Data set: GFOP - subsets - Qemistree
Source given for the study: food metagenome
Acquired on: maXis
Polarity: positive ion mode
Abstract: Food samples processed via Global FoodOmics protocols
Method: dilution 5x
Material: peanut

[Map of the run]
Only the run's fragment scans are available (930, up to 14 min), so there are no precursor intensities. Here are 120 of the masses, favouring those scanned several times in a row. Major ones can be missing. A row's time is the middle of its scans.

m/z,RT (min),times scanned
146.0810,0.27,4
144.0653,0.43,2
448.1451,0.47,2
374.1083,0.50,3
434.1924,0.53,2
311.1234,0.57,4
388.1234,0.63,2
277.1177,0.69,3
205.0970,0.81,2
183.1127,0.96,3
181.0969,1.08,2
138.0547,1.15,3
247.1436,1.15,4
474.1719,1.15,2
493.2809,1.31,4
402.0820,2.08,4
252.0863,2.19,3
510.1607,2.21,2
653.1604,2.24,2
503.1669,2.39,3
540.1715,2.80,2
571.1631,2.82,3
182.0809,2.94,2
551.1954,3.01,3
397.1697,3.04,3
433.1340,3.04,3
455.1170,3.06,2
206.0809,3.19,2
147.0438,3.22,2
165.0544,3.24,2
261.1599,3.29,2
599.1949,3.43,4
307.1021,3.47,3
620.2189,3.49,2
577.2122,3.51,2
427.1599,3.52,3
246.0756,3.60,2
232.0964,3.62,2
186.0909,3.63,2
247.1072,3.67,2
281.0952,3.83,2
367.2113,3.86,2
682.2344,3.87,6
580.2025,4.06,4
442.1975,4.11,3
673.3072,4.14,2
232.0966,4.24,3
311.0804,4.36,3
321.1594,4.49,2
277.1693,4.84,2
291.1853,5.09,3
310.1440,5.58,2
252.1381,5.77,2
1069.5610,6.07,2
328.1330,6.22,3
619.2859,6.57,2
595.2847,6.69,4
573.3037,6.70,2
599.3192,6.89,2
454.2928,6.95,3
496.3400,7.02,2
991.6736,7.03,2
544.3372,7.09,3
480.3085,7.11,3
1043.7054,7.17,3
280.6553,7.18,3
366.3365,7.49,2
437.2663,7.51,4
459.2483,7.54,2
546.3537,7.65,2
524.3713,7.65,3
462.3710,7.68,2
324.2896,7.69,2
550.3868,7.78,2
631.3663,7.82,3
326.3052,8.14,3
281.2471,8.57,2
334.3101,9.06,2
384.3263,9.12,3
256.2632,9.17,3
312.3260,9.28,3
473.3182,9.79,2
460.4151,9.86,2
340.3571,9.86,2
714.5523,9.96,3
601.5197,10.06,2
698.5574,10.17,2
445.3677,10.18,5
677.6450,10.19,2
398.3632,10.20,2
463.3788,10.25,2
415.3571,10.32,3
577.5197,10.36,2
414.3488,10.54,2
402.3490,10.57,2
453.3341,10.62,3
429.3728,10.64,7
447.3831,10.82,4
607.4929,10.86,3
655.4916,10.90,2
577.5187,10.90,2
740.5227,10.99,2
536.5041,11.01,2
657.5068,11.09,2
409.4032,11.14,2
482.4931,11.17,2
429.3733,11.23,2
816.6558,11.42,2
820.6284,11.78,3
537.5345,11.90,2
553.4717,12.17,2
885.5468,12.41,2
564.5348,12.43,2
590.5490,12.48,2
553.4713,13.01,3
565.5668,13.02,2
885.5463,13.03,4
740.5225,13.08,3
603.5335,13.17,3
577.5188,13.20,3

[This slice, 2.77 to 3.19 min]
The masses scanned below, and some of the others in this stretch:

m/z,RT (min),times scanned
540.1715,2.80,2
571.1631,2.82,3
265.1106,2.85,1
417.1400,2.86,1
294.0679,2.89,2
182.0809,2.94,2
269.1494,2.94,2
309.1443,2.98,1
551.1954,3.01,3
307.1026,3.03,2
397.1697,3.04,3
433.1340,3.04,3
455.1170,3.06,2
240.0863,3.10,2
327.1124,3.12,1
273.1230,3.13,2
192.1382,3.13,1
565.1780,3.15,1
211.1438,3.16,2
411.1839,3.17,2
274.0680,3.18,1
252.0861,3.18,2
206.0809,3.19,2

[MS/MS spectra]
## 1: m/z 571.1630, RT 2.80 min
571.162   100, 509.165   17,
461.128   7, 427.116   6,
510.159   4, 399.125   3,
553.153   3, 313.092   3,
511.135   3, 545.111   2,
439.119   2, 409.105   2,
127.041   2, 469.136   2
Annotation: The ion is C23H32NaO15+. This scan alone may not settle the call.
Peak formulas, by exact mass: 313.092 C14H17O8+; 399.125 C16H24NaO10+; 469.136 C21H25O12+; 509.165 C22H30NaO12+ loss of CH2O3; 510.159 C20H30O15+•; 553.153 C23H30NaO14+ loss of H2O; 571.162 precursor

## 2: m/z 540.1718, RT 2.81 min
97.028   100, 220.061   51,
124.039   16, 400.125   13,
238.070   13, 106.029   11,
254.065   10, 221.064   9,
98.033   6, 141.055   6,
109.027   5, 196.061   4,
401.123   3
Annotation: Ion C24H30NO13+, likely [M+H]+ of C24H29NO13; structure open.
Peak formulas, by exact mass: 97.028 C5H5O2+; 106.029 C6H4NO+; 109.027 C6H5O2+; 124.039 C6H6NO2+; 141.055 C7H9O3+; 196.061 C9H10NO4+; 220.061 C11H10NO4+; 238.070 C11H12NO5+; 254.065 C11H12NO6+; 400.125 C17H22NO10+

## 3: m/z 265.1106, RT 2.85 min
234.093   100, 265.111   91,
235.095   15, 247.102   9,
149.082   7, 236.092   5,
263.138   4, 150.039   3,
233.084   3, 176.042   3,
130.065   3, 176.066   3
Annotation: Best ion formula, uncertain: C12H17N4OS+.
Peak formulas, by exact mass: 149.082 C7H9N4+; 234.093 C11H14N4S+•; 247.102 C12H15N4S+ loss of H2O; 265.111 precursor

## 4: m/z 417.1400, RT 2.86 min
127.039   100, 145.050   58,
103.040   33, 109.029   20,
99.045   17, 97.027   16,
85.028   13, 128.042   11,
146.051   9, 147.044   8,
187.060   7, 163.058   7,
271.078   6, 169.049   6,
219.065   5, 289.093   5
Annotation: Best ion formula, uncertain: C18H25O11+.
Peak formulas, by exact mass: 85.028 C4H5O2+; 99.045 C5H7O2+; 103.040 C4H7O3+; 109.029 C6H5O2+; 127.039 C6H7O3+; 145.050 C6H9O4+; 147.044 C9H7O2+; 169.049 C8H9O4+; 187.060 C8H11O5+; 219.065 C12H11O4+

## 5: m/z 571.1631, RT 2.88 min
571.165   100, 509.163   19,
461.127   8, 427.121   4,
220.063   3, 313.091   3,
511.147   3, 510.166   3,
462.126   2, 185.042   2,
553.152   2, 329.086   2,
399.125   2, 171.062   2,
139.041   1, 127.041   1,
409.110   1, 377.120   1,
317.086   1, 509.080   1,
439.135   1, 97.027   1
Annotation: Ion C23H32NaO15+, likely [M+Na]+ of C23H32O15; structure open.
Peak formulas, by exact mass: 171.062 C6H12NaO4+; 185.042 C6H10NaO5+; 317.086 C13H17O9+; 377.120 C17H22NaO8+; 399.125 C16H24NaO10+; 409.110 C17H22NaO10+; 427.121 C17H24NaO11+; 509.163 C22H30NaO12+ loss of CH2O3; 511.147 C23H27O13+; 553.152 C23H30NaO14+ loss of H2O; 571.165 precursor
Candidates for C23H32O15 [M+Na]+, with the chance of each: CC(O)(CC(=O)O)CC(=O)OCC1OC(Oc2ccc(O)cc2)C(OC2OCC(O)(CO)C2O)C(O)C1O (in silico) 0.19; not listed 0.81

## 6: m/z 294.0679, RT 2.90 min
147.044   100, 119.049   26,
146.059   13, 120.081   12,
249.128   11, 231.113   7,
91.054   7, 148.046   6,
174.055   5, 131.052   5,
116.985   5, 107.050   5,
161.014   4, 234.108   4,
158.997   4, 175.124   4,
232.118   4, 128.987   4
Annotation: Fragments with one fitting formula: 91.054 C7H7+. Formula: undetermined. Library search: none.

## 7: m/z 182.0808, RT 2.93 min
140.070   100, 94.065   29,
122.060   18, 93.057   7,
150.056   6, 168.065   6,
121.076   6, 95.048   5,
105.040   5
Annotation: Ion C9H12NO3+, likely [M+H]+ of C9H11NO3; structure open. Class: Pyridines and derivatives.
Peak formulas, by exact mass: 94.065 C6H8N+ loss of C3H4O3; 95.048 C6H7O+ loss of C3H5NO2; 122.060 C7H8NO+ loss of C2H4O2; 140.070 C7H10NO2+ loss of C2H2O; 150.056 C8H8NO2+ loss of CH4O; 168.065 C8H10NO3+ loss of CH2

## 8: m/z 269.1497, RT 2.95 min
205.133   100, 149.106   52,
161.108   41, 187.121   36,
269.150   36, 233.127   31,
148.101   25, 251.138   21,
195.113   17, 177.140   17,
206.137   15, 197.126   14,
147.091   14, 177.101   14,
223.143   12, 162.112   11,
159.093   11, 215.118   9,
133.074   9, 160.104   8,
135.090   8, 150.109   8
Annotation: Mass differences fit H2O to 251.138, CH2O2 + H2O to 205.133. Fragments with one fitting formula: 161.108 C10H13N2+, 147.091 C9H11N2+. Formula: undetermined. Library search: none.

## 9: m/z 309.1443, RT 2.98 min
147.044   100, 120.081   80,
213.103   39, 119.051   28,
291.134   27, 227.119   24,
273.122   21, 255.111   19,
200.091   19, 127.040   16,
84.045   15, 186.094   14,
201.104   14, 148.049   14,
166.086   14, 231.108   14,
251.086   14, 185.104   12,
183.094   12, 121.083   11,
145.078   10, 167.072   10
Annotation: Best ion formula, uncertain: C15H21N2O5+.
Peak formulas, by exact mass: 84.045 C4H6NO+; 120.081 C8H10N+; 147.044 C9H7O2+; 166.086 C9H12NO2+; 200.091 C9H14NO4+; 255.111 C12H17NO5+•; 273.122 C15H17N2O3+ loss of 2 H2O; 291.134 C15H19N2O4+ loss of H2O

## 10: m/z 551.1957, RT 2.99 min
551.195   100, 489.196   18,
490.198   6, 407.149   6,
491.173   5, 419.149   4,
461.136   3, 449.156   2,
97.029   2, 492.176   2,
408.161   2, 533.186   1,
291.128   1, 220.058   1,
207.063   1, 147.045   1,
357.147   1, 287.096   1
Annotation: Mass differences fit C2H4O2 to 491.173. Ranked ion formulas (unconfirmed): C25H29F2N4O8+ 0.17. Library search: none.

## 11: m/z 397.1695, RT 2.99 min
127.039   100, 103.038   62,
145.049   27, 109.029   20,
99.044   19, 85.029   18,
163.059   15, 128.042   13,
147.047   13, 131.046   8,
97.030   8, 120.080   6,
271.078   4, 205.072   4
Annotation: Fragments with one fitting formula: 127.039 C6H7O3+, 120.080 C8H10N+, 109.029 C6H5O2+, 103.038 C4H7O3+, 99.044 C5H7O2+. Formula: undetermined. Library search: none.

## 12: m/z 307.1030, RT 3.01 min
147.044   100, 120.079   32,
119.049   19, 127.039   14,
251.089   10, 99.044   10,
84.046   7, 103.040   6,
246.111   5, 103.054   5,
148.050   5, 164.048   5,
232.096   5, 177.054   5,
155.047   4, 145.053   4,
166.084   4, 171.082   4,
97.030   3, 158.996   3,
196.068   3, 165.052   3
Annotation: Mass differences fit C6H12O6 to 127.039. Fragments with one fitting formula: 103.054 C8H7+, 99.044 C5H7O2+. Formula: undetermined. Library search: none.

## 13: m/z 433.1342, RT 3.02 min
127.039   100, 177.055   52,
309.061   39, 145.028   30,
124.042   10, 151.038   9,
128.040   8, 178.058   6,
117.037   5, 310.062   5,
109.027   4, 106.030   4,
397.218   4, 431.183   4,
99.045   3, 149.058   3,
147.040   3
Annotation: [M+H]+ of C18H24O12; a weak lead is Licoagroside B, Cc1occc(=O)c1OC1OC(COC(=O)CC(C)(O)CC(=O)O)C(O)C(O)C1O or something close to it. This ion alone may not settle the call.
Peak formulas, by exact mass: 127.039 C6H7O3+; 145.028 C9H5O2+; 151.038 C8H7O3+; 177.055 C10H9O3+

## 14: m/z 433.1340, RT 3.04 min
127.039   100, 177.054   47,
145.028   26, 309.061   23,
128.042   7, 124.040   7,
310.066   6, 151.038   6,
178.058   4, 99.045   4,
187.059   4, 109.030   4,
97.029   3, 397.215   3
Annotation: [M+H]+ of C18H24O12; a weak lead is Licoagroside B, Cc1occc(=O)c1OC1OC(COC(=O)CC(C)(O)CC(=O)O)C(O)C(O)C1O or something close to it.
Peak formulas, by exact mass: 127.039 C6H7O3+; 145.028 C9H5O2+; 151.038 C8H7O3+; 177.054 C10H9O3+
Candidates for C18H24O12 [M+H]+, with the chance of each: Licoagroside B, Cc1occc(=O)c1OC1OC(COC(=O)CC(C)(O)CC(=O)O)C(O)C(O)C1O 0.11; not listed 0.89

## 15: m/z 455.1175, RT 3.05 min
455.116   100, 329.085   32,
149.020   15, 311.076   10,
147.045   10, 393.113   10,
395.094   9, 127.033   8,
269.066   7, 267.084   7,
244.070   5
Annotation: Elutes with scan 13, and the two masses fit one molecule, C18H24O12, as [M+H]+ there and [M+Na]+ here. [M+Na]+ of C18H24O12; a weak lead is Licoagroside B, Cc1occc(=O)c1OC1OC(COC(=O)CC(C)(O)CC(=O)O)C(O)C(O)C1O or something close to it. Class: Saccharolipids.
Peak formulas, by exact mass: 147.045 C9H7O2+; 149.020 C6H6NaO3+; 244.070 C12H13NaO4+•; 267.084 C11H16NaO6+; 269.066 C12H13O7+; 311.076 C14H15O8+; 329.085 C12H18NaO9+; 395.094 C16H20NaO10+ loss of C2H4O2; 455.116 precursor

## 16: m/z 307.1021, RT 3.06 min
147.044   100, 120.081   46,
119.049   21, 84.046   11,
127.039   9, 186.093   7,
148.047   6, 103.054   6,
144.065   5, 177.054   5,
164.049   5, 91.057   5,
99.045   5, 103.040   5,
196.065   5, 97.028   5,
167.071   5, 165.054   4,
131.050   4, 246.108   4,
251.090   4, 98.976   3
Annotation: Fragments with one fitting formula: 120.081 C8H10N+, 103.054 C8H7+. Commonly read as 120.081 (phenylalanine immonium), though other structures fit. Formula: undetermined. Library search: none.

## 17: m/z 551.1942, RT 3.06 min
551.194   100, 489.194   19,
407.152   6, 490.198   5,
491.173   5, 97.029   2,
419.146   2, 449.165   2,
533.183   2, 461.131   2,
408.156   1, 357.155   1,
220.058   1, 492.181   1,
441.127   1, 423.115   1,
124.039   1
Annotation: Ion C21H36NaO15+, likely [M+Na]+ of C21H36O15; structure open.
Peak formulas, by exact mass: 97.029 C5H5O2+; 357.155 C17H25O8+; 407.152 C15H28NaO11+; 489.194 C20H34NaO12+ loss of CH2O3; 491.173 C19H32NaO13+ loss of C2H4O2; 533.183 C21H34NaO14+ loss of H2O; 551.194 precursor

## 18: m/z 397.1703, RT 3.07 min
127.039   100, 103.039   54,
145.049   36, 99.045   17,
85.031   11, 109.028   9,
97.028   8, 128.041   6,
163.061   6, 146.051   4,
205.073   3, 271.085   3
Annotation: Ion C16H29O11+, likely [M+H]+ of C16H28O11; structure open.
Peak formulas, by exact mass: 97.028 C5H5O2+; 103.039 C4H7O3+; 109.028 C6H5O2+; 127.039 C6H7O3+; 145.049 C6H9O4+; 163.061 C6H11O5+

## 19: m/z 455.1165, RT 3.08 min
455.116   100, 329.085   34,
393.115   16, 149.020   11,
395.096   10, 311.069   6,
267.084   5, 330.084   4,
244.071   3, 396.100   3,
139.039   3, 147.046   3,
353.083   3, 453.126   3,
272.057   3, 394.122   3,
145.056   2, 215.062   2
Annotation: Comes out with scan 13, and the two masses fit one molecule, C18H24O12, as [M+H]+ there and [M+Na]+ here. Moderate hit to Licoagroside B, Cc1occc(=O)c1OC1OC(COC(=O)CC(C)(O)CC(=O)O)C(O)C(O)C1O; C18H24O12 as [M+Na]+. The formula is firmer than the structure.
Peak formulas, by exact mass: 149.020 C6H6NaO3+; 267.084 C11H16NaO6+; 329.085 C12H18NaO9+; 353.083 C14H18NaO9+; 393.115 C17H22NaO9+ loss of CH2O3; 395.096 C16H20NaO10+ loss of C2H4O2; 455.116 precursor

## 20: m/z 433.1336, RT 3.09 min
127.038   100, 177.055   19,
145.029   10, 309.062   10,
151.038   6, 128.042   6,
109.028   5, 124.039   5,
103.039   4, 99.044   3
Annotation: Level 3: C18H24O12 | [M+H]+ | Licoagroside B or isomer | Cc1occc(=O)c1OC1OC(COC(=O)CC(C)(O)CC(=O)O)C(O)C(O)C1O.
Peak formulas, by exact mass: 99.044 C5H7O2+; 103.039 C4H7O3+; 109.028 C6H5O2+; 127.038 C6H7O3+

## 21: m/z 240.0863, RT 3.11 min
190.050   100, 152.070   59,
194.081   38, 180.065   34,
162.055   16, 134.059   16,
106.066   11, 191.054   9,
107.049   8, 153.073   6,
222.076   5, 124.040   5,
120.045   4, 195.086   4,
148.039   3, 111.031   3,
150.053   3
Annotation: Ion C11H14NO5+, likely [M+H]+ of C11H13NO5; structure open.
Peak formulas, by exact mass: 106.066 C7H8N+; 107.049 C7H7O+; 124.040 C6H6NO2+; 152.070 C8H10NO2+ loss of C3H4O3; 162.055 C9H8NO2+ loss of C2H6O3; 190.050 C10H8NO3+; 194.081 C10H12NO3+ loss of CH2O2; 222.076 C11H12NO4+ loss of H2O
Candidates for C11H13NO5 [M+H]+, with the chance of each: monocillinol B, C=C1OC2C=C(C(=O)OC)CC(O)C2NC1=O 0.29; not listed 0.71

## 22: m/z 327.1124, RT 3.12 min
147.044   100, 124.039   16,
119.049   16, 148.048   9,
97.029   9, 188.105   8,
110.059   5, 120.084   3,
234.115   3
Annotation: Fragments with one fitting formula: 97.029 C5H5O2+. Ranked ion formulas (unconfirmed): C13H19N4O4S+ 0.27. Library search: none.

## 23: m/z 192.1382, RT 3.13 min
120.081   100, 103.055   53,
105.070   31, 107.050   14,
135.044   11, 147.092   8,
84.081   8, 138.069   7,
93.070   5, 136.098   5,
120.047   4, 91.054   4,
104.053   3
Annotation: Ion C12H18NO+, likely [M+H]+ of C12H17NO; structure open.
Peak formulas, by exact mass: 84.081 C5H10N+; 93.070 C7H9+ loss of C5H9NO; 103.055 C8H7+ loss of C4H11NO; 105.070 C8H9+ loss of C4H9NO; 120.081 C8H10N+ loss of C4H8O
Candidates, with the chance of each: CC1(C)COC(c2ccccc2)CN1 as [M+H]+ 0.13; Fepradinol, CC(C)(CO)NCC(O)c1ccccc1 as [M+H-H2O]+ 0.05; not listed 0.82

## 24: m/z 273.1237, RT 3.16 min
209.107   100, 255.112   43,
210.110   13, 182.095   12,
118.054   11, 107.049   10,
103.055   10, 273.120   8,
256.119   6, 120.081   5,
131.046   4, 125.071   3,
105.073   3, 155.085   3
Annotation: Ion C15H17N2O3+, likely [M+H]+ of C15H16N2O3; structure open.
Peak formulas, by exact mass: 107.049 C7H7O+; 120.081 C8H10N+; 182.095 C10H14O3+•; 209.107 C14H13N2+ loss of CH2O2 + H2O; 255.112 C15H15N2O2+ loss of H2O; 273.120 precursor

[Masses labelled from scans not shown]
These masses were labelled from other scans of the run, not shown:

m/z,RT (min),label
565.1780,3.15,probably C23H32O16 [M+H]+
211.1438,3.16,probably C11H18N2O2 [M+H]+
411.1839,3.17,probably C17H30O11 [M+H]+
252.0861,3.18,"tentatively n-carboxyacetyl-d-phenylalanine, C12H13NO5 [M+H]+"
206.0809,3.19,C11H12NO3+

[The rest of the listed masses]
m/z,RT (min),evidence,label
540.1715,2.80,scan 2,probably C24H29NO13 [M+H]+
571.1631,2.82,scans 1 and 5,probably C23H32O15 [M+Na]+
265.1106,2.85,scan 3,tentatively C12H17N4OS+
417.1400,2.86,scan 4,tentatively C18H25O11+
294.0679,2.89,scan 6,unknown
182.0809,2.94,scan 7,probably C9H11NO3 [M+H]+
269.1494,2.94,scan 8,unknown
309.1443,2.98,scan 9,tentatively C15H21N2O5+
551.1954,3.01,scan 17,probably C21H36O15 [M+Na]+
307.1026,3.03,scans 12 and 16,unknown
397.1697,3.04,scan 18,probably C16H28O11 [M+H]+
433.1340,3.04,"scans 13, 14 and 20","tentatively Licoagroside B or an isomer, C18H24O12 [M+H]+"
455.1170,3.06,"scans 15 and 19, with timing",probably [M+Na]+ of the molecule that gives 433.1340 (tentatively Licoagroside B or an isomer)
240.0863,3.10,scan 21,probably C11H13NO5 [M+H]+
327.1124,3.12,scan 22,unknown
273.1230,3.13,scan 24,probably C15H16N2O3 [M+H]+
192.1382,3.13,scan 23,probably C12H17NO [M+H]+
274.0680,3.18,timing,probably [M+Na]+ of the molecule that gives 252.0861 (tentatively n-carboxyacetyl-d-phenylalanine)

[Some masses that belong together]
- At 3.04 min, 2 masses probably come from one molecule, tentatively Licoagroside B or an isomer (C18H24O12): 433.1340 [M+H]+ and 455.1170 [M+Na]+.
- At 3.18 min, 2 masses probably come from one molecule, tentatively n-carboxyacetyl-d-phenylalanine (C12H13NO5): 252.0861 [M+H]+ and 274.0680 [M+Na]+.